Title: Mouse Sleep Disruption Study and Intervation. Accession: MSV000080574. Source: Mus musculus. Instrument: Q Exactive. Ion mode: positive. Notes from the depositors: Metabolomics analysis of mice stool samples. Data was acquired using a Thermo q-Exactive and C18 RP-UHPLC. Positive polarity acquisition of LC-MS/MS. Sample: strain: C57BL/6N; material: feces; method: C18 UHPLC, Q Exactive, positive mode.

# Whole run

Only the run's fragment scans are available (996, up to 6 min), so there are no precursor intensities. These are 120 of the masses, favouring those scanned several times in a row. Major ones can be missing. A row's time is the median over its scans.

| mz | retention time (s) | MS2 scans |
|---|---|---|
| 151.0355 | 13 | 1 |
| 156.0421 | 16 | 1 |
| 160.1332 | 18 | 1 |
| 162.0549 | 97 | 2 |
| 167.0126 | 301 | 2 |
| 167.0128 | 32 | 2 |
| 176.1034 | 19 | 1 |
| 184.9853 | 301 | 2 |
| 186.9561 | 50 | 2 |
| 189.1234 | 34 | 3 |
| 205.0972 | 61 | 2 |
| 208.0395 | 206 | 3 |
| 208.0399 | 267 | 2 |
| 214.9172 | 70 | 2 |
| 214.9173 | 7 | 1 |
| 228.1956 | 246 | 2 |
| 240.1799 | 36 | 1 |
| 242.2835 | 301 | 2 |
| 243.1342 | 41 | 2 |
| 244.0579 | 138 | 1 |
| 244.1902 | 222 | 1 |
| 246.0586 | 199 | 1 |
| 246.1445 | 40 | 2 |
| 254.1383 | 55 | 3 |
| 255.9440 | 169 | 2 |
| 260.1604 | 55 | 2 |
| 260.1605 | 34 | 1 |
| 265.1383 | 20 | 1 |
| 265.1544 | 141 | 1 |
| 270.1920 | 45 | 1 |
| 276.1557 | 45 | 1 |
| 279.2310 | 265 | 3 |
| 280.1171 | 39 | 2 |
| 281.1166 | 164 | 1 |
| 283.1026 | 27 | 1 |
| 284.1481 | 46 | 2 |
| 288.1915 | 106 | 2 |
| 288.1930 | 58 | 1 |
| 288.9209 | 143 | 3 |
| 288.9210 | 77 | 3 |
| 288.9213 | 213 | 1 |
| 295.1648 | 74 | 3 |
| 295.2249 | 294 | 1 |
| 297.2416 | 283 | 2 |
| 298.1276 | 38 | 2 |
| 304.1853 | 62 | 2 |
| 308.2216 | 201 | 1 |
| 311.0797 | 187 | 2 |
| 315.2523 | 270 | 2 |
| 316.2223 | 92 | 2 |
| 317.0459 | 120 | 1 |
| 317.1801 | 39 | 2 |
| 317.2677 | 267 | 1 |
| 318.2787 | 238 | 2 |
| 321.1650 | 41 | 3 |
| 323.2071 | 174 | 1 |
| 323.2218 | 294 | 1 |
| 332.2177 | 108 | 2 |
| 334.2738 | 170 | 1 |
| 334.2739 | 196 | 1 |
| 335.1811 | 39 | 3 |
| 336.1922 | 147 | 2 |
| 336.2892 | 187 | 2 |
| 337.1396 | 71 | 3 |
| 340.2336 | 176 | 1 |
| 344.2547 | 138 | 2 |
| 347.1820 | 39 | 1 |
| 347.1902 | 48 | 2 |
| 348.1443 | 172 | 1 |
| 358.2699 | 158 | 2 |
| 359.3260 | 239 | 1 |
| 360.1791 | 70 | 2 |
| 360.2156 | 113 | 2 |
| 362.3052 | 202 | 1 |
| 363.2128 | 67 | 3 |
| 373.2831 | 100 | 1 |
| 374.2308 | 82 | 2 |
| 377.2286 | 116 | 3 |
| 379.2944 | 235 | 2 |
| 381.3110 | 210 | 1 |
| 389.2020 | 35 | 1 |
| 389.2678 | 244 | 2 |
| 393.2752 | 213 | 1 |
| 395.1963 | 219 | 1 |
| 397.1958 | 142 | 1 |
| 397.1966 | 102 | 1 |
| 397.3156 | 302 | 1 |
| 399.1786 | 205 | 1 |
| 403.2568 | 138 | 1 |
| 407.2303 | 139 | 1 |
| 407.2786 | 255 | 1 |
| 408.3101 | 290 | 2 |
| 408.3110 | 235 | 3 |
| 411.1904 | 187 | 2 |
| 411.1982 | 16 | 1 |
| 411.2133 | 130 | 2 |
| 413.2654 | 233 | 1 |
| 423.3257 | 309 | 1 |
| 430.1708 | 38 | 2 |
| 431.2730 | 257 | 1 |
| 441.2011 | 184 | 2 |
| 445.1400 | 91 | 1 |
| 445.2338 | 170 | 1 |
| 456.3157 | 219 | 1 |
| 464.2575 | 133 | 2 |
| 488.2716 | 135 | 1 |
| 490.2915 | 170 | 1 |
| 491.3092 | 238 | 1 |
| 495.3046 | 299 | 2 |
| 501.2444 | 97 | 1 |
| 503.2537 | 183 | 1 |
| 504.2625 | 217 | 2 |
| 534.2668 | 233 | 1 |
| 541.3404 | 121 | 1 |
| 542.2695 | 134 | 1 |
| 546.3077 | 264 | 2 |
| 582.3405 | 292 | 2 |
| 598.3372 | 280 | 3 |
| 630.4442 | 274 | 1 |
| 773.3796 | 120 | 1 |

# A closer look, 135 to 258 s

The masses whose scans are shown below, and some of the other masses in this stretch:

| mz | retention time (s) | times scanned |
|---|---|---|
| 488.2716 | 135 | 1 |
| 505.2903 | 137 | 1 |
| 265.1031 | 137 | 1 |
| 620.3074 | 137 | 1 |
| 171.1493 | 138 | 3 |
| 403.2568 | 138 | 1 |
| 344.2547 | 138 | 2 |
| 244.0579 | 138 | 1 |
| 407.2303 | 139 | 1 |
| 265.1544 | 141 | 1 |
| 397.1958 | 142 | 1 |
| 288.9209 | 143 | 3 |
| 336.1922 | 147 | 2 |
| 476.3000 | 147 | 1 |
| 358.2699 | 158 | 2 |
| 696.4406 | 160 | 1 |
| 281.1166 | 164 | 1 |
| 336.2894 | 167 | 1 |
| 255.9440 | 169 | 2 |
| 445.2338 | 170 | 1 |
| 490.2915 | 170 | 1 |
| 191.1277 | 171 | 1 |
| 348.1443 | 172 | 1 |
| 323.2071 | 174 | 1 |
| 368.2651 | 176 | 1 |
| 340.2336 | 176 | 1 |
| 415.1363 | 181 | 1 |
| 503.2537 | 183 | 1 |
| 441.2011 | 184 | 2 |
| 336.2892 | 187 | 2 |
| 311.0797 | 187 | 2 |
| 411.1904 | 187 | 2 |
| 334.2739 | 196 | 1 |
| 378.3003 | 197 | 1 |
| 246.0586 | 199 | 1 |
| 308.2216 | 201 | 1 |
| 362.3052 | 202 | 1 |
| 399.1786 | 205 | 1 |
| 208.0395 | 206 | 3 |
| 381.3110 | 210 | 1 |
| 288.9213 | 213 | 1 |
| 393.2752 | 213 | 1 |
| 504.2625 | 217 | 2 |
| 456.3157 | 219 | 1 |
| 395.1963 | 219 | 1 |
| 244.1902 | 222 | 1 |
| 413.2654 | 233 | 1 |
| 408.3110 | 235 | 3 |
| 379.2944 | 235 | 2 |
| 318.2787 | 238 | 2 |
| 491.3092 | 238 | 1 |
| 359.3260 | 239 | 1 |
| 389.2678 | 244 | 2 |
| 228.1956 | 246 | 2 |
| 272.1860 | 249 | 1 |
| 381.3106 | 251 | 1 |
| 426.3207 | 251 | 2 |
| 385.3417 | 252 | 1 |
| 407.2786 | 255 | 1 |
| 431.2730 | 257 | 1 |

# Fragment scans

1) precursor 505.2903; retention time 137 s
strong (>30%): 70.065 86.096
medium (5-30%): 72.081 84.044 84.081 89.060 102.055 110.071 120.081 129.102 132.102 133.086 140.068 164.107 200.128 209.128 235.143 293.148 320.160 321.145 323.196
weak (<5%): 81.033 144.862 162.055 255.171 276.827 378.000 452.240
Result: By mass alone: 133.086 C6H13O3+, 120.081 C8H10N+, 110.071 C5H8N3+, 102.055 C4H8NO2+, 89.060 C4H9O2+, 86.096 C5H12N+, 84.081 C5H10N+, 84.044 C4H6NO+, 72.081 C4H10N+, 70.065 C4H8N+. Possible markers: 86.096 (leucine or isoleucine immonium), 84.044 (glutamate or glutamine fragment), 70.065 (proline immonium). Tentative formulas, best first: C27H41N2O7+, score 0.45. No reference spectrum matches.

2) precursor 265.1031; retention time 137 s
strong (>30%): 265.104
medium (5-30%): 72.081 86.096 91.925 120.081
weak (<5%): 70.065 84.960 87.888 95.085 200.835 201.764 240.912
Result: By mass alone: 95.085 C7H11+, 72.081 C4H10N+, 70.065 C4H8N+. Possible markers: 70.065 (proline immonium). No confident formula. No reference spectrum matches.

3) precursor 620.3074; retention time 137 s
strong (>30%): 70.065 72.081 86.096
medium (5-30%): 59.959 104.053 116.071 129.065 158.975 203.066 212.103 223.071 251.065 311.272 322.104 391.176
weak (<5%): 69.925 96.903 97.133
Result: By mass alone: 129.065 C5H9N2O2+, 116.071 C5H10NO2+, 86.096 C5H12N+, 72.081 C4H10N+, 70.065 C4H8N+. Possible markers: 86.096 (leucine or isoleucine immonium), 70.065 (proline immonium). No confident formula. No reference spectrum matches.

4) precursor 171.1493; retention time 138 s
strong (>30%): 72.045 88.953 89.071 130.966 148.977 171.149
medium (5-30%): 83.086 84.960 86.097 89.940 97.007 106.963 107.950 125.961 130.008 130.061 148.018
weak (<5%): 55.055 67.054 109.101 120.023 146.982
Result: Tentative composition C9H19N2O+. Much of the strong signal is not assigned to this ion.

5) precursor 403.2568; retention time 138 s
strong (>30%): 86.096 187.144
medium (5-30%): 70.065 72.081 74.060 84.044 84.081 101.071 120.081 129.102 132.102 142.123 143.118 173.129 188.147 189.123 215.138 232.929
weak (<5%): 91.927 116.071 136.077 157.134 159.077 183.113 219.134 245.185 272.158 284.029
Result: Ion C18H35N4O6+, likely [M+H]+ of C18H34N4O6; structure open. (p = 0.89).
Peaks:
219.134: C9H19N2O4+ (C9H16N2O2 lost)
215.138: C10H19N2O3+ (C8H16N2O3 lost)
189.123: C8H17N2O3+
187.144: C9H19N2O2+
173.129: C8H17N2O2+
157.134: C8H17N2O+
143.118: C7H15N2O+
142.123: C8H16NO+
132.102: C6H14NO2+
129.102: C6H13N2O+
120.081: C8H10N+
101.071: C4H9N2O+
86.096: C5H12N+
84.081: C5H10N+
84.044: C4H6NO+
74.060: C3H8NO+
72.081: C4H10N+
70.065: C4H8N+

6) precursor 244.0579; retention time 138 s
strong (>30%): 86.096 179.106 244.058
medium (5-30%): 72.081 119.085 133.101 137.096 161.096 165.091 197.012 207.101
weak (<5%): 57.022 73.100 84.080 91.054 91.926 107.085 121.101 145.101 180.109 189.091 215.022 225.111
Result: Tentative composition C11H11NNaO4+. Another ion of the same compound would help confirm this.

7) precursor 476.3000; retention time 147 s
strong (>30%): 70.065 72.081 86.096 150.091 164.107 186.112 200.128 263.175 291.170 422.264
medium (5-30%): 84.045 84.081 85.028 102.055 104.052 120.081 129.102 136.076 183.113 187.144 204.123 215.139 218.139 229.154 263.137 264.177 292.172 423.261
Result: By mass alone: 164.107 C10H14NO+, 120.081 C8H10N+, 102.055 C4H8NO2+, 86.096 C5H12N+, 85.028 C4H5O2+, 84.081 C5H10N+, 84.045 C4H6NO+, 72.081 C4H10N+, 70.065 C4H8N+. Possible markers: 120.081 (phenylalanine immonium), 86.096 (leucine or isoleucine immonium), 70.065 (proline immonium). No confident formula. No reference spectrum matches.

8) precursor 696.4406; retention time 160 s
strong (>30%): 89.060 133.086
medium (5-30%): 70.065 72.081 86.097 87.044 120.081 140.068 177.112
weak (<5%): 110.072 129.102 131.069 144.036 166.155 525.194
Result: The ion is C30H66NO16+. (p = 0.99). Likely class: Organooxygen compounds.
Peaks:
177.112: C8H17O4+
133.086: C6H13O3+
89.060: C4H9O2+
87.044: C4H7O2+

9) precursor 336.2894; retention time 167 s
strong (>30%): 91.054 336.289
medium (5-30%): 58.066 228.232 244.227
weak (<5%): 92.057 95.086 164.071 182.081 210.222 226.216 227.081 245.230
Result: Ion C21H38NO2+, likely [M]+ of C21H38NO2; structure open. (p = 0.92). Likely class: Benzene and substituted derivatives.
Peaks:
336.289: precursor
244.227: C14H30NO2+ (C7H8 lost)
228.232: C14H30NO+ (C7H8O lost)
226.216: C14H28NO+ (C7H10O lost)
210.222: C14H28N+ (C7H10O2 lost)
95.086: C7H11+
91.054: C7H7+
58.066: C3H8N+
Candidates for C21H38NO2 [M]+, with the chance of each:
C[N+](C)(CCCCCCCCCCC(O)CO)Cc1ccccc1 (in silico) (18%)
none of these (82%)

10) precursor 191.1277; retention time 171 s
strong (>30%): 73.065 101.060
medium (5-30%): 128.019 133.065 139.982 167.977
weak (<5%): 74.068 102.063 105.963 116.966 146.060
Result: Ion C9H19O4+, likely [M+H]+ of C9H18O4; structure open. (p = 0.95).
Peaks:
101.060: C5H9O2+ (C4H10O2 lost)
73.065: C4H9O+ (C5H10O3 lost)
Candidates for C9H18O4 [M+H]+, with the chance of each:
1-(1-methoxypropan-2-yloxy)propan-2-yl acetate, COCC(C)OCC(C)OC(C)=O (43%)
2-(1-methoxypropan-2-yloxy)propyl acetate, COCC(C)OC(C)COC(C)=O (6%)
2-(2-methoxypropoxy)propyl acetate, COC(C)COC(C)COC(C)=O (4%)
none of these (47%)

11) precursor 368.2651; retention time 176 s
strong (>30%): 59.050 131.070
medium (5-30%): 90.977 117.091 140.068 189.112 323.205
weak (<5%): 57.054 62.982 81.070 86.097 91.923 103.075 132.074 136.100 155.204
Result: Ion C17H38NO7+, likely [M+NH4]+ of C17H34O7; structure open. (p = 0.97). Likely class: Organooxygen compounds.
Peaks:
323.205: C15H31O7+ (C2H7N lost)
189.112: C9H17O4+
131.070: C6H11O3+
117.091: C6H13O2+
103.075: C5H11O2+
59.050: C3H7O+

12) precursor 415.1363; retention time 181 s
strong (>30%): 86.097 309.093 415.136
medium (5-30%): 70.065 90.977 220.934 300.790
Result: By mass alone: 86.097 C5H12N+, 70.065 C4H8N+. Possible markers: 86.097 (leucine or isoleucine immonium). No confident formula. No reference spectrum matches.

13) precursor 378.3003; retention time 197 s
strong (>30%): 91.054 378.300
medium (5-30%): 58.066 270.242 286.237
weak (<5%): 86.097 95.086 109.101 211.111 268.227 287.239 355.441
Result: The ion is C23H40NO3+. (p = 1.00).
Peaks:
378.300: precursor
286.237: C16H32NO3+ (C7H8 lost)
270.242: C16H32NO2+ (C7H8O lost)
268.227: C16H30NO2+ (C7H10O lost)
109.101: C8H13+
95.086: C7H11+
91.054: C7H7+
86.097: C5H12N+
58.066: C3H8N+

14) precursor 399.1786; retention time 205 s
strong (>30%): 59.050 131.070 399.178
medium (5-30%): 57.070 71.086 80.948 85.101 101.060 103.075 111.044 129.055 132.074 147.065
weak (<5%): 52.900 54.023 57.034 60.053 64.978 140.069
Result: Tentative formulas, best first: C23H27O6+, score 0.63. If C23H27O6+: fragment formulas: 147.065 C6H11O4+, 131.070 C6H11O3+, 129.055 C6H9O3+, 111.044 C6H7O2+, 103.075 C5H11O2+, 101.060 C5H9O2+, 85.101 C6H13+, 71.086 C5H11+, 59.050 C3H7O+, 57.070 C4H9+. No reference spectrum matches.

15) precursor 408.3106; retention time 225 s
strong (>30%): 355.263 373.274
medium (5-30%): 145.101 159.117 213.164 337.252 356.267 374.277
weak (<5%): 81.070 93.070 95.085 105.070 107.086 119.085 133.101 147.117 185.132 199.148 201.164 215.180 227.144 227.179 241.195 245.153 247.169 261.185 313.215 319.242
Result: Tentatively 7alpha-hydroxy-3-oxo-5beta-cholan-24-oate, CC(CCC(=O)O)C1CCC2C3C(O)CC4CC(=O)CCC4(C)C3CCC12C or a related isomer (C24H38O4, [M+NH4]+). (p = 0.69).
Peaks:
373.274: C24H37O3+ (H2O + NH3 lost)
355.263: C24H35O2+ (2 H2O + NH3 lost)
337.252: C24H33O+
319.242: C24H31+
313.215: C21H29O2+
213.164: C16H21+
199.148: C15H19+
159.117: C12H15+
145.101: C11H13+
119.085: C9H11+
107.086: C8H11+
105.070: C8H9+
81.070: C6H9+

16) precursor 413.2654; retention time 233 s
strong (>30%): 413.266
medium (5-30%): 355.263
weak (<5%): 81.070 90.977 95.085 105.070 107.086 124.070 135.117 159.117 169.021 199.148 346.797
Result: Appears at about the same time as scan 15, and the two masses fit one molecule, C24H38O4, as [M+NH4]+ there and [M+Na]+ here. That would make the ion C24H38NaO4+.
Peaks:
413.266: precursor
355.263: C24H35O2+
199.148: C15H19+
159.117: C12H15+
135.117: C10H15+
107.086: C8H11+
105.070: C8H9+
95.085: C7H11+
81.070: C6H9+
Candidates for C24H38O4 [M+Na]+, with the chance of each:
Apocholic acid, CC(CCC(=O)O)C1CCC2=C3CCC4CC(O)CCC4(C)C3CC(O)C21C (46%)
3a,7k-chenodeoxy-cholic-acid, CC(CCC(=O)O)C1CCC2C3C(=O)CC4CC(O)CCC4(C)C3CCC12C (19%)
CC(CCC(=O)O)C1CCC2C3CC(=O)C4CC(O)CCC4(C)C3CCC12C (6%)
3beta-Hydroxy-11-oxo-5beta-cholan-24-oic Acid, CC(CCC(=O)O)C1CCC2C3CCC4CC(O)CCC4(C)C3C(=O)CC12C (4%)
none of these (25%)

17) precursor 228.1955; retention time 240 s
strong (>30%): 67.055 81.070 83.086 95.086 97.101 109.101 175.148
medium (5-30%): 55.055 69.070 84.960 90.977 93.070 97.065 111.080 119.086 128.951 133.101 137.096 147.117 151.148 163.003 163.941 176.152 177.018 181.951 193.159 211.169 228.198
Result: The ion is C13H26NO2+. (p = 1.00).
Peaks:
228.198: precursor
211.169: C13H23O2+ (NH3 lost)
193.159: C13H21O+ (H2O + NH3 lost)
175.148: C13H19+ (2 H2O + NH3 lost)
151.148: C11H19+ (C2H7NO2 lost)
147.117: C11H15+
133.101: C10H13+
119.086: C9H11+
111.080: C7H11O+ (C6H15NO lost)
109.101: C8H13+ (C5H13NO2 lost)
97.101: C7H13+ (C6H13NO2 lost)
97.065: C6H9O+ (C7H17NO lost)
95.086: C7H11+ (C6H15NO2 lost)
93.070: C7H9+
83.086: C6H11+ (C7H15NO2 lost)
81.070: C6H9+ (C7H17NO2 lost)
69.070: C5H9+ (C8H17NO2 lost)
67.055: C5H7+ (C8H19NO2 lost)
55.055: C4H7+ (C9H19NO2 lost)

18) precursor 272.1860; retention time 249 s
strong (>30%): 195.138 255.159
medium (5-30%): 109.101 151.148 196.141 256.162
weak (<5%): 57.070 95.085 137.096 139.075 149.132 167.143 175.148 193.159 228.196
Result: Ion C14H26NO4+, likely [M+NH4]+ of C14H22O4; structure open. (p = 0.99).
Peaks:
255.159: C14H23O4+ (NH3 lost)
195.138: C12H19O2+ (C2H7NO2 lost)
151.148: C11H19+ (C3H7NO4 lost)
139.075: C8H11O2+ (C6H15NO2 lost)
109.101: C8H13+ (C6H13NO4 lost)
Candidates for C14H22O4 [M+NH4]+, with the chance of each:
CCC1(C(C)C)OC(=O)C(=C(C)OC(C)=O)C1C (14%)
CC(C)(C)CC(C)(C)C1=CC(=O)OC1CC(=O)O (6%)
CCC1(CC)OC(=O)C(=C(C)OC(C)=O)C1(C)C (5%)
none of these (75%)

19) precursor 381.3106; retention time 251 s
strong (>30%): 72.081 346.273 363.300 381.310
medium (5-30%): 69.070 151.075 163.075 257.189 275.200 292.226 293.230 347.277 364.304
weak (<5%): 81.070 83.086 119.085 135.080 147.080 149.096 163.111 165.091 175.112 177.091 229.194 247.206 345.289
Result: Ion C22H41N2O3+, likely [M+H]+ of C22H40N2O3; structure open. (p = 0.95).
Peaks:
381.310: precursor
363.300: C22H39N2O2+ (H2O lost)
346.273: C22H36NO2+ (H2O + NH3 lost)
292.226: C18H30NO2+ (C4H11NO lost)
247.206: C17H27O+ (C5H14N2O2 lost)
175.112: C12H15O+
165.091: C10H13O2+
163.075: C10H11O2+
151.075: C9H11O2+
83.086: C6H11+
72.081: C4H10N+
69.070: C5H9+

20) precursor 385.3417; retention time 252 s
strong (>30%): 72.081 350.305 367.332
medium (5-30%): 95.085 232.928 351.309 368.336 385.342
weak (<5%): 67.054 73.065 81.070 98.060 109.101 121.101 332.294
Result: Ion C22H45N2O3+, likely [M+H]+ of C22H44N2O3; structure open. (p = 0.98).
Peaks:
385.342: precursor
367.332: C22H43N2O2+ (H2O lost)
350.305: C22H40NO2+ (H2O + NH3 lost)
332.294: C22H38NO+ (2 H2O + NH3 lost)
121.101: C9H13+
95.085: C7H11+
72.081: C4H10N+

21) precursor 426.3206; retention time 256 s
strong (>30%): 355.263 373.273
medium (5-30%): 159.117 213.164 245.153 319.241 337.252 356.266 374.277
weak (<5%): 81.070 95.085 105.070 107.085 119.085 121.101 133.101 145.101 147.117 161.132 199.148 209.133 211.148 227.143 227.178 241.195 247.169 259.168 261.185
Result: C24H40O5, seen as [M+NH4]+. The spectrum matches cholic acid, OC1CCC2(C)C(C1)CC(O)C1C2CC(O)C2(C)C(C(C)CCC(=O)O)CCC12 (MSI level 2).
Peaks:
373.273: C24H37O3+ (2 H2O + NH3 lost)
355.263: C24H35O2+
337.252: C24H33O+
227.178: C17H23+
227.143: C16H19O+
213.164: C16H21+
209.133: C16H17+
199.148: C15H19+
161.132: C12H17+
159.117: C12H15+
147.117: C11H15+
145.101: C11H13+
133.101: C10H13+
121.101: C9H13+
119.085: C9H11+
107.085: C8H11+
105.070: C8H9+
95.085: C7H11+
81.070: C6H9+

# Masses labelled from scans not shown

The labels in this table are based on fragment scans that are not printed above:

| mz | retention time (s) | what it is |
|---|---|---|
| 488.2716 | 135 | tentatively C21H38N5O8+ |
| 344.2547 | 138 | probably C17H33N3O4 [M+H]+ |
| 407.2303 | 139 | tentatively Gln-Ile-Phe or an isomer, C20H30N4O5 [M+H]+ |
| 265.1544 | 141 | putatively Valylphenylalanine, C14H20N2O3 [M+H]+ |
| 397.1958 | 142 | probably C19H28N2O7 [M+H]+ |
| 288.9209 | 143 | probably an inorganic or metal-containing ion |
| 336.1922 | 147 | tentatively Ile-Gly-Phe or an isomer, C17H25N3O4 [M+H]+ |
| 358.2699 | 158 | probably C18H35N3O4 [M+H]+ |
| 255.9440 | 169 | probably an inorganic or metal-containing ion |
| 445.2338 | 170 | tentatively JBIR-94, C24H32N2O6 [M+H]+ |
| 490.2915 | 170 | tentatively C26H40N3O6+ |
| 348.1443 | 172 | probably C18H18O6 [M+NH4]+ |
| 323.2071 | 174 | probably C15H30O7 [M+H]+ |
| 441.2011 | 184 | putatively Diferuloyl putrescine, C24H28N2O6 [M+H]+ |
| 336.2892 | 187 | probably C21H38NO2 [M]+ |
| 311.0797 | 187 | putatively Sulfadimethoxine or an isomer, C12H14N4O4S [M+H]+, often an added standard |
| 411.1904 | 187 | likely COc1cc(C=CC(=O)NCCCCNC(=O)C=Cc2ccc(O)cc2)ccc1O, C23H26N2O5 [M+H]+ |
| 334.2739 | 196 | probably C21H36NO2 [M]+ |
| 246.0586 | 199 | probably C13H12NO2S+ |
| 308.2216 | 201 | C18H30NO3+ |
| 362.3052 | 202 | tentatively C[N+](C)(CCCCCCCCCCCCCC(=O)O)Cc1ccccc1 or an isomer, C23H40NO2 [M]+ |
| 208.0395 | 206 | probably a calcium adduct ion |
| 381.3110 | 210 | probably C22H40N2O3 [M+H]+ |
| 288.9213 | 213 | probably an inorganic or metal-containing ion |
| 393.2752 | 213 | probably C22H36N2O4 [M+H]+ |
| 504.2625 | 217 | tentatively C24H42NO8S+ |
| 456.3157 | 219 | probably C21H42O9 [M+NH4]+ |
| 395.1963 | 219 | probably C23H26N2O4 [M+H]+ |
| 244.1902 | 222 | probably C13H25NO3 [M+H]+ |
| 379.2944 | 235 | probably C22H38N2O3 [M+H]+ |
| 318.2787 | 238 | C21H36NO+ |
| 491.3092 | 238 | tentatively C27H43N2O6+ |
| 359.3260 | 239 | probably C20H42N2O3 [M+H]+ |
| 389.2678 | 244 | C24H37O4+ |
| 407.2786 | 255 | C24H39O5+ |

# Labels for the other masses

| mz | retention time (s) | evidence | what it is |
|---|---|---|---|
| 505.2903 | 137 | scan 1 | unknown |
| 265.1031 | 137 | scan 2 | unknown |
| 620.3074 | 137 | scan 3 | unknown |
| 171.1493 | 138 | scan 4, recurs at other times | tentatively C9H19N2O+ (the spectrum may be mixed) (perhaps background, or a peak's tail) |
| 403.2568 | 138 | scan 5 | probably C18H34N4O6 [M+H]+ |
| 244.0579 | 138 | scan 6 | tentatively C11H11NNaO4+ |
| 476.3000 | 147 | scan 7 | unknown |
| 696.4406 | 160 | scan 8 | C30H66NO16+, in a PEG-type series, so probably a contaminant |
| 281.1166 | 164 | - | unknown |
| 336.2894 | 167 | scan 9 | probably C21H38NO2 [M]+ |
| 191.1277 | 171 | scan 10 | probably C9H18O4 [M+H]+ |
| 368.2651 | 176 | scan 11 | probably C17H34O7 [M+NH4]+ |
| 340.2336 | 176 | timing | probably [M+NH4]+ of the molecule that gives 323.2071 (C15H30O7) |
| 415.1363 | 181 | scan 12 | unknown |
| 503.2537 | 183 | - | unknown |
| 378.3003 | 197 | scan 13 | C23H40NO3+ |
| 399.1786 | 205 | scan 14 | unknown |
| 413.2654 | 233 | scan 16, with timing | probably [M+Na]+ of the molecule that gives 408.3110 (tentatively 7alpha-hydroxy-3-oxo-5beta-cholan-24-oate or an isomer) |
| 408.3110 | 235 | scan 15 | tentatively 7alpha-hydroxy-3-oxo-5beta-cholan-24-oate or an isomer, C24H38O4 [M+NH4]+ |
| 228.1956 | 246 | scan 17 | C13H26NO2+ |
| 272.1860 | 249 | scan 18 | probably C14H22O4 [M+NH4]+ |
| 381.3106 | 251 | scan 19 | probably C22H40N2O3 [M+H]+ |
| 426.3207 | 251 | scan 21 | putatively cholic acid, C24H40O5 [M+NH4]+ |
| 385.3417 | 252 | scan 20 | probably C22H44N2O3 [M+H]+ |
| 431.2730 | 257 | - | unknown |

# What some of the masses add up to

- At 174 s, 2 masses probably come from one molecule, C15H30O7: 323.2071 [M+H]+ and 340.2336 [M+NH4]+.
- At 235 s, 2 masses probably come from one molecule, tentatively 7alpha-hydroxy-3-oxo-5beta-cholan-24-oate or an isomer (C24H38O4): 408.3110 [M+NH4]+ and 413.2654 [M+Na]+.